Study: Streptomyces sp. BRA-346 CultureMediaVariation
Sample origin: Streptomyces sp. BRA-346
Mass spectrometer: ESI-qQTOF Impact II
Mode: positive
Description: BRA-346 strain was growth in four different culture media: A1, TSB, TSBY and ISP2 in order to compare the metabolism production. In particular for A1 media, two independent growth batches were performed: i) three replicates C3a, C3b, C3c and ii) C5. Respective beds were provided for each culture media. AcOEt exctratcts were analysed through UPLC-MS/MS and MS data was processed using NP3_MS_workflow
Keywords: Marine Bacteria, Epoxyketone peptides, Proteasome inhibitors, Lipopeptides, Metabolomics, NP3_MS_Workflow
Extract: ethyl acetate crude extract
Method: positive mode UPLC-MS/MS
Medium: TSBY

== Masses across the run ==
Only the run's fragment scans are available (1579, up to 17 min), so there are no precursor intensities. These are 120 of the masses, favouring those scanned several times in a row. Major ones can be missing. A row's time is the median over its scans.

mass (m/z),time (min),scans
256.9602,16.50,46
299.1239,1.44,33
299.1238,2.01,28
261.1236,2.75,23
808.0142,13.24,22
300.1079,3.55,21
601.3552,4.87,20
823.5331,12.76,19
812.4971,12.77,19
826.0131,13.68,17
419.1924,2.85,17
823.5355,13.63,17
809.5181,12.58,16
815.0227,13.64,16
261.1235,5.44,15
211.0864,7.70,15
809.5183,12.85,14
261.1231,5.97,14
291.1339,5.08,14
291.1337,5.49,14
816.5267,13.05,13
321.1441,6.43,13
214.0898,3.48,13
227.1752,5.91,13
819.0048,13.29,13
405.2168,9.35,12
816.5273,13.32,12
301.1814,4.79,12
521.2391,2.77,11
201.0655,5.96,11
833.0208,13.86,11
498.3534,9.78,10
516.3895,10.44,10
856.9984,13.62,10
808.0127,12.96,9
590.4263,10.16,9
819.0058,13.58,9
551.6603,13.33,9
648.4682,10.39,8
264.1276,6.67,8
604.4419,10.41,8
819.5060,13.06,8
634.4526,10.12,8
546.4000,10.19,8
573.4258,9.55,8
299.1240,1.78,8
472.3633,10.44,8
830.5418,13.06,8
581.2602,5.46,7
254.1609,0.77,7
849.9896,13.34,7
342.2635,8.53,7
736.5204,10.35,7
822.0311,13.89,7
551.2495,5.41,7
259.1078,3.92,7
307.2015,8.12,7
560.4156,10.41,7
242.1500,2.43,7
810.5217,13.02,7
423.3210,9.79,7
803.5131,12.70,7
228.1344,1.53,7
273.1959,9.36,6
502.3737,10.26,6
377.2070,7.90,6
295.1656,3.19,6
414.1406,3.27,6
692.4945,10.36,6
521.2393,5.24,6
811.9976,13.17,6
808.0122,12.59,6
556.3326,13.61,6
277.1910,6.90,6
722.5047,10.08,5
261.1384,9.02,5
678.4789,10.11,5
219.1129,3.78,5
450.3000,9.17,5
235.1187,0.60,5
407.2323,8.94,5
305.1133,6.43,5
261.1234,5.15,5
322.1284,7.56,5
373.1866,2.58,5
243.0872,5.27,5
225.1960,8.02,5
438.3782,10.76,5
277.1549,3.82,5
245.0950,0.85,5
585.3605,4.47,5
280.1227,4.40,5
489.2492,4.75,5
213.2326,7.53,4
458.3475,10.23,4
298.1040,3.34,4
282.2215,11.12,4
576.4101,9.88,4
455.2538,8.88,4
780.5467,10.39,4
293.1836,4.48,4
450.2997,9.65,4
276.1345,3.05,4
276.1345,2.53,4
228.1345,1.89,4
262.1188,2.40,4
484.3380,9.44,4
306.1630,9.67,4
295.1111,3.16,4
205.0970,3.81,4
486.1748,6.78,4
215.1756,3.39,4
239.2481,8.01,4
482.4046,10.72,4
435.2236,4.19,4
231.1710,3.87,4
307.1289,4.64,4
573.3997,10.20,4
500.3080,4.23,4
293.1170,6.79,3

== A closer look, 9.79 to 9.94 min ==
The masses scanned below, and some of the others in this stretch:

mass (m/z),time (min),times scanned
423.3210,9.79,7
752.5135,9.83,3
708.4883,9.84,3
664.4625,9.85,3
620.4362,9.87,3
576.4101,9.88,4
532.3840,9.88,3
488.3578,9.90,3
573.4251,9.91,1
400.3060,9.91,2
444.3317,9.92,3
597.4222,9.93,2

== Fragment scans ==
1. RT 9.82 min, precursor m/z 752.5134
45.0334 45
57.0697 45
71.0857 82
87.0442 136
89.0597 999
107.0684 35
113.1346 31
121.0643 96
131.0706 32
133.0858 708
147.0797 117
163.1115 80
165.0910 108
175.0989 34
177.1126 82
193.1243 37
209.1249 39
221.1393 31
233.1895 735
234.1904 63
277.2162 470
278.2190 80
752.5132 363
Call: [M+NH4]+ of C38H70O13, probably CC(C)(C)CC(C)(C)c1ccc(OCCOCCOCCOCCOCCOCCOCCOCCOCCOCCOCCOCCO)cc1. (p = 0.73). Class: Benzene and substituted derivatives.
Candidates for C38H70O13 [M+NH4]+, with the chance of each:
  CC(C)(C)CC(C)(C)c1ccc(OCCOCCOCCOCCOCCOCCOCCOCCOCCOCCOCCOCCO)cc1 (0.73)
  CCCCCCCCc1ccc(OCCOCCOCCOCCOCCOCCOCCOCCOCCOCCOCCOCCO)cc1 (0.04)
  something else (0.23)
Peak assignments:
  45.0334 = C2H5O+
  57.0697 = C4H9+
  71.0857 = C5H11+
  87.0442 = C4H7O2+
  89.0597 = C4H9O2+
  121.0643 = C8H9O+
  133.0858 = C6H13O3+
  147.0797 = C10H11O+
  163.1115 = C11H15O+
  165.0910 = C10H13O2+
  177.1126 = C8H17O4+
  233.1895 = C16H25O+
  277.2162 = C18H29O2+
  752.5132 = C38H74NO13+ (precursor)

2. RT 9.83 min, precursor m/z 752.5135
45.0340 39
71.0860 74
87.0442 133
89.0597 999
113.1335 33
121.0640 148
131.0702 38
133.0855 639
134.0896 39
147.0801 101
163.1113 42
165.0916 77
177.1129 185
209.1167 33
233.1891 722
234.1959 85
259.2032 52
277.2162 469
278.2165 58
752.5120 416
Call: [M+NH4]+ of C38H70O13, probably CC(C)(C)CC(C)(C)c1ccc(OCCOCCOCCOCCOCCOCCOCCOCCOCCOCCOCCOCCO)cc1. (p = 0.73).
Candidates for C38H70O13 [M+NH4]+, with the chance of each:
  CC(C)(C)CC(C)(C)c1ccc(OCCOCCOCCOCCOCCOCCOCCOCCOCCOCCOCCOCCO)cc1 (0.73)
  CCCCCCCCc1ccc(OCCOCCOCCOCCOCCOCCOCCOCCOCCOCCOCCOCCO)cc1 (0.04)
  something else (0.23)
Peak assignments:
  71.0860 = C5H11+
  87.0442 = C4H7O2+
  89.0597 = C4H9O2+
  121.0640 = C8H9O+
  133.0855 = C6H13O3+
  147.0801 = C10H11O+
  163.1113 = C11H15O+
  165.0916 = C10H13O2+
  177.1129 = C8H17O4+
  233.1891 = C16H25O+
  277.2162 = C18H29O2+
  752.5120 = C38H74NO13+ (precursor)

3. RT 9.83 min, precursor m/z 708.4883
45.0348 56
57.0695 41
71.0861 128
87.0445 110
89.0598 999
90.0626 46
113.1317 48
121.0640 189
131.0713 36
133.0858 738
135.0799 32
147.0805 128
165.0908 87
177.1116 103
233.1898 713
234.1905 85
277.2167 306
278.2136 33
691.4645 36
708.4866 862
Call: [M+NH4]+ of C36H66O12, probably Octoxynol-11, CC(C)(C)CC(C)(C)c1ccc(OCCOCCOCCOCCOCCOCCOCCOCCOCCOCCOCCO)cc1. (p = 0.74).
Candidates for C36H66O12 [M+NH4]+, with the chance of each:
  Octoxynol-11, CC(C)(C)CC(C)(C)c1ccc(OCCOCCOCCOCCOCCOCCOCCOCCOCCOCCOCCO)cc1 (0.74)
  CCCCCCCCc1ccc(OCCOCCOCCOCCOCCOCCOCCOCCOCCOCCOCCO)cc1 (0.03)
  something else (0.23)
Peak assignments:
  57.0695 = C4H9+
  71.0861 = C5H11+
  87.0445 = C4H7O2+
  89.0598 = C4H9O2+
  113.1317 = C8H17+
  121.0640 = C8H9O+
  133.0858 = C6H13O3+
  147.0805 = C10H11O+
  165.0908 = C10H13O2+
  177.1116 = C8H17O4+
  233.1898 = C16H25O+
  277.2167 = C18H29O2+
  708.4866 = C36H70NO12+ (precursor)

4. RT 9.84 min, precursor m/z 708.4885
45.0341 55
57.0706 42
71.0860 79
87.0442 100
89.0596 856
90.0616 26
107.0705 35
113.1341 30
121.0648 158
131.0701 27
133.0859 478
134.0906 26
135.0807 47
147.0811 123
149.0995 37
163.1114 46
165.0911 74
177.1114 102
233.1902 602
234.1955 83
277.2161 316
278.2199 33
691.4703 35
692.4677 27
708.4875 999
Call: [M+NH4]+ of C36H66O12, probably Octoxynol-11, CC(C)(C)CC(C)(C)c1ccc(OCCOCCOCCOCCOCCOCCOCCOCCOCCOCCOCCO)cc1. (p = 0.74). Class: Benzene and substituted derivatives.
Candidates for C36H66O12 [M+NH4]+, with the chance of each:
  Octoxynol-11, CC(C)(C)CC(C)(C)c1ccc(OCCOCCOCCOCCOCCOCCOCCOCCOCCOCCOCCO)cc1 (0.74)
  CCCCCCCCc1ccc(OCCOCCOCCOCCOCCOCCOCCOCCOCCOCCOCCO)cc1 (0.03)
  something else (0.23)
Peak assignments:
  45.0341 = C2H5O+
  57.0706 = C4H9+
  71.0860 = C5H11+
  87.0442 = C4H7O2+
  89.0596 = C4H9O2+
  107.0705 = C4H11O3+
  121.0648 = C8H9O+
  133.0859 = C6H13O3+
  135.0807 = C9H11O+
  147.0811 = C10H11O+
  163.1114 = C11H15O+
  165.0911 = C10H13O2+
  177.1114 = C8H17O4+
  233.1902 = C16H25O+
  277.2161 = C18H29O2+
  708.4875 = C36H70NO12+ (precursor)

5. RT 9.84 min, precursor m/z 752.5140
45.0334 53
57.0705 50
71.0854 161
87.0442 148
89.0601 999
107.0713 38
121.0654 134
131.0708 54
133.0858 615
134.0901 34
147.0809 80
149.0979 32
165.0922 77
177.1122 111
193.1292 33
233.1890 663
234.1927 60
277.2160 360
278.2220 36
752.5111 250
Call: [M+NH4]+ of C38H70O13, probably CC(C)(C)CC(C)(C)c1ccc(OCCOCCOCCOCCOCCOCCOCCOCCOCCOCCOCCOCCO)cc1. (p = 0.74). Class: Benzene and substituted derivatives.
Candidates for C38H70O13 [M+NH4]+, with the chance of each:
  CC(C)(C)CC(C)(C)c1ccc(OCCOCCOCCOCCOCCOCCOCCOCCOCCOCCOCCOCCO)cc1 (0.74)
  CCCCCCCCc1ccc(OCCOCCOCCOCCOCCOCCOCCOCCOCCOCCOCCOCCO)cc1 (0.04)
  something else (0.22)
Peak assignments:
  45.0334 = C2H5O+
  57.0705 = C4H9+
  71.0854 = C5H11+
  87.0442 = C4H7O2+
  89.0601 = C4H9O2+
  121.0654 = C8H9O+
  131.0708 = C6H11O3+
  133.0858 = C6H13O3+
  147.0809 = C10H11O+
  177.1122 = C8H17O4+
  233.1890 = C16H25O+
  277.2160 = C18H29O2+
  752.5111 = C38H74NO13+ (precursor)

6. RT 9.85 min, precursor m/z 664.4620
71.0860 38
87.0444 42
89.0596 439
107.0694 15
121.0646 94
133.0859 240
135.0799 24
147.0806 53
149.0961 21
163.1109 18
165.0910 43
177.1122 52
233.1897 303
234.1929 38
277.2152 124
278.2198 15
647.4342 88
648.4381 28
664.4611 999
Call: Ion C34H66NO11+, likely [M+NH4]+ of C34H62O11; structure open. (p = 0.96).
Candidates for C34H62O11 [M+NH4]+, with the chance of each:
  Oxtoxynol-10, CC(C)(C)CC(C)(C)c1ccc(OCCOCCOCCOCCOCCOCCOCCOCCOCCOCCO)cc1 (0.48)
  CCCCCCCCc1ccc(OCCOCCOCCOCCOCCOCCOCCOCCOCCOCCO)cc1 (0.10)
  something else (0.42)
Peak assignments:
  71.0860 = C5H11+
  87.0444 = C4H7O2+
  89.0596 = C4H9O2+
  121.0646 = C8H9O+
  133.0859 = C6H13O3+
  135.0799 = C9H11O+
  147.0806 = C10H11O+
  149.0961 = C10H13O+
  163.1109 = C11H15O+
  165.0910 = C10H13O2+
  177.1122 = C8H17O4+
  233.1897 = C16H25O+
  277.2152 = C18H29O2+
  647.4342 = C34H63O11+
  664.4611 = C34H66NO11+ (precursor)

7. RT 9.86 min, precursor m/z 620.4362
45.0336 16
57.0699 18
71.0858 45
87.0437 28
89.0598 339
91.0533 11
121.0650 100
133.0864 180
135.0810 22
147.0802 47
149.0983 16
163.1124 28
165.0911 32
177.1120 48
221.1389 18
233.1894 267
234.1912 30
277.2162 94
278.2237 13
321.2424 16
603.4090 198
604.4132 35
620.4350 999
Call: [M+NH4]+ of C32H58O10; best candidate, uncertain: Igepal CA, CC(C)(C)CC(C)(C)c1ccc(OCCOCCOCCOCCOCCOCCOCCOCCOCCO)cc1. (p = 0.57).
Candidates for C32H58O10 [M+NH4]+, with the chance of each:
  Igepal CA, CC(C)(C)CC(C)(C)c1ccc(OCCOCCOCCOCCOCCOCCOCCOCCOCCO)cc1 (0.57)
  CCCCCCCCc1ccc(OCCOCCOCCOCCOCCOCCOCCOCCOCCO)cc1 (0.13)
  something else (0.30)
Peak assignments:
  45.0336 = C2H5O+
  57.0699 = C4H9+
  71.0858 = C5H11+
  87.0437 = C4H7O2+
  89.0598 = C4H9O2+
  121.0650 = C8H9O+
  133.0864 = C6H13O3+
  135.0810 = C9H11O+
  147.0802 = C10H11O+
  163.1124 = C11H15O+
  165.0911 = C10H13O2+
  177.1120 = C8H17O4+
  221.1389 = C10H21O5+
  233.1894 = C16H25O+
  277.2162 = C18H29O2+
  321.2424 = C20H33O3+
  603.4090 = C32H59O10+
  620.4350 = C32H62NO10+ (precursor)

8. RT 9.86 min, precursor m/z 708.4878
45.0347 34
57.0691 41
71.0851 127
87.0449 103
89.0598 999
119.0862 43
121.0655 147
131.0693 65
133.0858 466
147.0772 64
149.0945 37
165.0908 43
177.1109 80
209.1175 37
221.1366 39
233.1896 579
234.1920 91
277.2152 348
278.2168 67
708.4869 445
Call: [M+NH4]+ of C36H66O12; best candidate, uncertain: Octoxynol-11, CC(C)(C)CC(C)(C)c1ccc(OCCOCCOCCOCCOCCOCCOCCOCCOCCOCCOCCO)cc1. (p = 0.56).
Candidates for C36H66O12 [M+NH4]+, with the chance of each:
  Octoxynol-11, CC(C)(C)CC(C)(C)c1ccc(OCCOCCOCCOCCOCCOCCOCCOCCOCCOCCOCCO)cc1 (0.56)
  CCCCCCCCc1ccc(OCCOCCOCCOCCOCCOCCOCCOCCOCCOCCOCCO)cc1 (0.08)
  something else (0.36)
Peak assignments:
  57.0691 = C4H9+
  71.0851 = C5H11+
  87.0449 = C4H7O2+
  89.0598 = C4H9O2+
  119.0862 = C9H11+
  121.0655 = C8H9O+
  133.0858 = C6H13O3+
  165.0908 = C10H13O2+
  233.1896 = C16H25O+
  277.2152 = C18H29O2+
  708.4869 = C36H70NO12+ (precursor)

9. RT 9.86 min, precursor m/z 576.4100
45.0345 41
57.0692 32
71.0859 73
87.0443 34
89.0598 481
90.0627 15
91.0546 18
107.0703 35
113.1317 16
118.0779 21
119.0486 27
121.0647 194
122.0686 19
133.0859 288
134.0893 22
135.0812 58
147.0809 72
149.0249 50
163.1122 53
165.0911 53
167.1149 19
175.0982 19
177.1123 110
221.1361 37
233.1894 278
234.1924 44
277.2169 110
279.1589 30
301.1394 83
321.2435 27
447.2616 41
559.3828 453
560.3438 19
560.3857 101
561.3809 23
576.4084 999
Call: [M+NH4]+ of C30H54O9; best candidate, uncertain: Anapoe-X-114, CC(C)(C)CC(C)(C)c1ccc(OCCOCCOCCOCCOCCOCCOCCOCCO)cc1. (p = 0.51).
Candidates for C30H54O9 [M+NH4]+, with the chance of each:
  Anapoe-X-114, CC(C)(C)CC(C)(C)c1ccc(OCCOCCOCCOCCOCCOCCOCCOCCO)cc1 (0.51)
  CCCCCCCCc1ccc(OCCOCCOCCOCCOCCOCCOCCOCCO)cc1 (0.11)
  something else (0.38)
Peak assignments:
  45.0345 = C2H5O+
  57.0692 = C4H9+
  71.0859 = C5H11+
  87.0443 = C4H7O2+
  89.0598 = C4H9O2+
  107.0703 = C4H11O3+
  119.0486 = C8H7O+
  121.0647 = C8H9O+
  133.0859 = C6H13O3+
  135.0812 = C9H11O+
  147.0809 = C10H11O+
  163.1122 = C11H15O+
  165.0911 = C10H13O2+
  177.1123 = C8H17O4+
  233.1894 = C16H25O+
  277.2169 = C18H29O2+
  279.1589 = C16H23O4+
  559.3828 = C30H55O9+
  576.4084 = C30H58NO9+ (precursor)

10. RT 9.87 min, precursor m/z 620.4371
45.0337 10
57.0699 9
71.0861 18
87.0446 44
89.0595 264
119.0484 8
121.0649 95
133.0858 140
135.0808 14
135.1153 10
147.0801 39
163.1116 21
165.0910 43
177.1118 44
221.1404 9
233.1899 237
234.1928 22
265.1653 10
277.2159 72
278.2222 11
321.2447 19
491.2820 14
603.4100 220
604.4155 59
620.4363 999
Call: [M+NH4]+ of C32H58O10; best candidate, uncertain: Igepal CA, CC(C)(C)CC(C)(C)c1ccc(OCCOCCOCCOCCOCCOCCOCCOCCOCCO)cc1. (p = 0.58). Class: Benzene and substituted derivatives.
Candidates for C32H58O10 [M+NH4]+, with the chance of each:
  Igepal CA, CC(C)(C)CC(C)(C)c1ccc(OCCOCCOCCOCCOCCOCCOCCOCCOCCO)cc1 (0.58)
  CCCCCCCCc1ccc(OCCOCCOCCOCCOCCOCCOCCOCCOCCO)cc1 (0.13)
  something else (0.29)
Peak assignments:
  71.0861 = C5H11+
  87.0446 = C4H7O2+
  89.0595 = C4H9O2+
  121.0649 = C8H9O+
  133.0858 = C6H13O3+
  135.0808 = C9H11O+
  147.0801 = C10H11O+
  163.1116 = C11H15O+
  165.0910 = C10H13O2+
  177.1118 = C8H17O4+
  233.1899 = C16H25O+
  277.2159 = C18H29O2+
  603.4100 = C32H59O10+
  620.4363 = C32H62NO10+ (precursor)

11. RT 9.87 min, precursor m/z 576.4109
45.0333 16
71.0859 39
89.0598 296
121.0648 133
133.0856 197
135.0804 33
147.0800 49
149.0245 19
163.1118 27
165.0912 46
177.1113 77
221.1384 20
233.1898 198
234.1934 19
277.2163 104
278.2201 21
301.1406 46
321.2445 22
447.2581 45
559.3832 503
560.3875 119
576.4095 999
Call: [M+NH4]+ of C30H54O9; best candidate, uncertain: Anapoe-X-114, CC(C)(C)CC(C)(C)c1ccc(OCCOCCOCCOCCOCCOCCOCCOCCO)cc1. (p = 0.51).
Candidates for C30H54O9 [M+NH4]+, with the chance of each:
  Anapoe-X-114, CC(C)(C)CC(C)(C)c1ccc(OCCOCCOCCOCCOCCOCCOCCOCCO)cc1 (0.51)
  CCCCCCCCc1ccc(OCCOCCOCCOCCOCCOCCOCCOCCO)cc1 (0.11)
  something else (0.38)
Peak assignments:
  71.0859 = C5H11+
  89.0598 = C4H9O2+
  121.0648 = C8H9O+
  133.0856 = C6H13O3+
  135.0804 = C9H11O+
  147.0800 = C10H11O+
  163.1118 = C11H15O+
  165.0912 = C10H13O2+
  177.1113 = C8H17O4+
  233.1898 = C16H25O+
  277.2163 = C18H29O2+
  447.2581 = C22H39O9+
  559.3832 = C30H55O9+
  576.4095 = C30H58NO9+ (precursor)

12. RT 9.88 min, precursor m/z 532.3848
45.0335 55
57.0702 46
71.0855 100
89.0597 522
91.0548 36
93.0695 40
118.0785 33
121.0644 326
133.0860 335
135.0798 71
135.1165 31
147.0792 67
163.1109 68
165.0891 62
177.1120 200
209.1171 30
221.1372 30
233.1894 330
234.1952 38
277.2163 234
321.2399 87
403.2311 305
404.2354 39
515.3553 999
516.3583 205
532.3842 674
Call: Composition C28H54NO8+; not identified further. (p = 1.00).
Peak assignments:
  45.0335 = C2H5O+
  57.0702 = C4H9+
  71.0855 = C5H11+
  121.0644 = C8H9O+
  135.0798 = C9H11O+
  163.1109 = C11H15O+
  233.1894 = C16H25O+
  277.2163 = C18H29O2+
  403.2311 = C20H35O8+
  532.3842 = C28H54NO8+ (precursor)

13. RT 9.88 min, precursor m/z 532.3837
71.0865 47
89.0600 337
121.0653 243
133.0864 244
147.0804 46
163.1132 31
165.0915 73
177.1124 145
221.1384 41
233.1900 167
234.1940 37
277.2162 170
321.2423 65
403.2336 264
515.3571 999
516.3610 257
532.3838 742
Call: [M+NH4]+ of C28H50O8, probably CC(C)(C)CC(C)(C)c1ccc(OCCOCCOCCOCCOCCOCCOCCO)cc1. (p = 0.76).
Candidates for C28H50O8 [M+NH4]+, with the chance of each:
  CC(C)(C)CC(C)(C)c1ccc(OCCOCCOCCOCCOCCOCCOCCO)cc1 (0.76)
  CCCCCC(C)(C)c1ccc(OCCOCCOCCOCCOCCOCCOCCO)cc1 (0.04)
  something else (0.20)
Peak assignments:
  71.0865 = C5H11+
  121.0653 = C8H9O+
  147.0804 = C10H11O+
  165.0915 = C10H13O2+
  233.1900 = C16H25O+
  277.2162 = C18H29O2+
  403.2336 = C20H35O8+
  515.3571 = C28H51O8+
  532.3838 = C28H54NO8+ (precursor)

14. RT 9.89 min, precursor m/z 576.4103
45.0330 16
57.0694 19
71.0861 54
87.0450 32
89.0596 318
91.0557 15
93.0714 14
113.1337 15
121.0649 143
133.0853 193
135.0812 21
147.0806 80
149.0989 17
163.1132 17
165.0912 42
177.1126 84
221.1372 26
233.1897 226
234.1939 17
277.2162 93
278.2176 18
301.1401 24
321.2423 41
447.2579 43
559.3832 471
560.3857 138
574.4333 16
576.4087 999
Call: [M+NH4]+ of C30H54O9; best candidate, uncertain: Anapoe-X-114, CC(C)(C)CC(C)(C)c1ccc(OCCOCCOCCOCCOCCOCCOCCOCCO)cc1. (p = 0.51).
Candidates for C30H54O9 [M+NH4]+, with the chance of each:
  Anapoe-X-114, CC(C)(C)CC(C)(C)c1ccc(OCCOCCOCCOCCOCCOCCOCCOCCO)cc1 (0.51)
  CCCCCCCCc1ccc(OCCOCCOCCOCCOCCOCCOCCOCCO)cc1 (0.11)
  something else (0.38)
Peak assignments:
  71.0861 = C5H11+
  87.0450 = C4H7O2+
  89.0596 = C4H9O2+
  121.0649 = C8H9O+
  133.0853 = C6H13O3+
  135.0812 = C9H11O+
  147.0806 = C10H11O+
  165.0912 = C10H13O2+
  177.1126 = C8H17O4+
  233.1897 = C16H25O+
  277.2162 = C18H29O2+
  447.2579 = C22H39O9+
  559.3832 = C30H55O9+
  576.4087 = C30H58NO9+ (precursor)

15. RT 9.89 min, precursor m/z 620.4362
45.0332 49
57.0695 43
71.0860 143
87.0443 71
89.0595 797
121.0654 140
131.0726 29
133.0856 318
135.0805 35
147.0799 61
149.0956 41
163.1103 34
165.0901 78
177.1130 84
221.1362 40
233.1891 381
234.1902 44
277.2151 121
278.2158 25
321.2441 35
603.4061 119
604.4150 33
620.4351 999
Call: [M+NH4]+ of C32H58O10; best candidate, uncertain: Igepal CA, CC(C)(C)CC(C)(C)c1ccc(OCCOCCOCCOCCOCCOCCOCCOCCOCCO)cc1. (p = 0.56).
Candidates for C32H58O10 [M+NH4]+, with the chance of each:
  Igepal CA, CC(C)(C)CC(C)(C)c1ccc(OCCOCCOCCOCCOCCOCCOCCOCCOCCO)cc1 (0.56)
  CCCCCCCCc1ccc(OCCOCCOCCOCCOCCOCCOCCOCCOCCO)cc1 (0.13)
  something else (0.31)
Peak assignments:
  45.0332 = C2H5O+
  57.0695 = C4H9+
  71.0860 = C5H11+
  87.0443 = C4H7O2+
  89.0595 = C4H9O2+
  121.0654 = C8H9O+
  133.0856 = C6H13O3+
  135.0805 = C9H11O+
  147.0799 = C10H11O+
  149.0956 = C10H13O+
  177.1130 = C8H17O4+
  233.1891 = C16H25O+
  277.2151 = C18H29O2+
  321.2441 = C20H33O3+
  620.4351 = C32H62NO10+ (precursor)

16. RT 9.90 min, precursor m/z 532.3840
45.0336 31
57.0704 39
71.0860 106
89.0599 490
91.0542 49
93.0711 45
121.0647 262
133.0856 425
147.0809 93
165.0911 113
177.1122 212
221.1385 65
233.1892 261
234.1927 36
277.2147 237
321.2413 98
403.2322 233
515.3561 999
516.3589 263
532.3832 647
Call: [M+NH4]+ of C28H50O8, probably CC(C)(C)CC(C)(C)c1ccc(OCCOCCOCCOCCOCCOCCOCCO)cc1. (p = 0.75).
Candidates for C28H50O8 [M+NH4]+, with the chance of each:
  CC(C)(C)CC(C)(C)c1ccc(OCCOCCOCCOCCOCCOCCOCCO)cc1 (0.75)
  CCCCCC(C)(C)c1ccc(OCCOCCOCCOCCOCCOCCOCCO)cc1 (0.04)
  something else (0.21)
Peak assignments:
  71.0860 = C5H11+
  91.0542 = C7H7+
  121.0647 = C8H9O+
  147.0809 = C10H11O+
  165.0911 = C10H13O2+
  233.1892 = C16H25O+
  403.2322 = C20H35O8+
  515.3561 = C28H51O8+
  532.3832 = C28H54NO8+ (precursor)

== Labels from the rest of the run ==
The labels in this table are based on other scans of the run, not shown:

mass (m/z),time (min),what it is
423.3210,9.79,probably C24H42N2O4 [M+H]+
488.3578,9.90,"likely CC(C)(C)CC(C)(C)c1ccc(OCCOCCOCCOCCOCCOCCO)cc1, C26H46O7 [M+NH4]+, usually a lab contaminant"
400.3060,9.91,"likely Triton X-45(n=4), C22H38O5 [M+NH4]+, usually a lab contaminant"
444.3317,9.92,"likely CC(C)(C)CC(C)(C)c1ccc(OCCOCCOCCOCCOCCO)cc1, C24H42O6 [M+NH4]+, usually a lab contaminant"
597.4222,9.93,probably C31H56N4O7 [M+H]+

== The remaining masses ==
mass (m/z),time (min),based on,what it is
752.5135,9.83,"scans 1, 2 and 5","likely CC(C)(C)CC(C)(C)c1ccc(OCCOCCOCCOCCOCCOCCOCCOCCOCCOCCOCCOCCO)cc1, C38H70O13 [M+NH4]+, usually a lab contaminant"
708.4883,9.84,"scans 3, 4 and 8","likely Octoxynol-11, C36H66O12 [M+NH4]+, usually a lab contaminant"
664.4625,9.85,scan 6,"probably C34H62O11 [M+NH4]+, in a PEG-type series, so probably a contaminant"
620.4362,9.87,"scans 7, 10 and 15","tentatively Igepal CA, C32H58O10 [M+NH4]+, usually a lab contaminant"
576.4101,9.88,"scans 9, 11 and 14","tentatively Anapoe-X-114, C30H54O9 [M+NH4]+, usually a lab contaminant"
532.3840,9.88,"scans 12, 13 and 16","likely CC(C)(C)CC(C)(C)c1ccc(OCCOCCOCCOCCOCCOCCOCCO)cc1, C28H50O8 [M+NH4]+, usually a lab contaminant"
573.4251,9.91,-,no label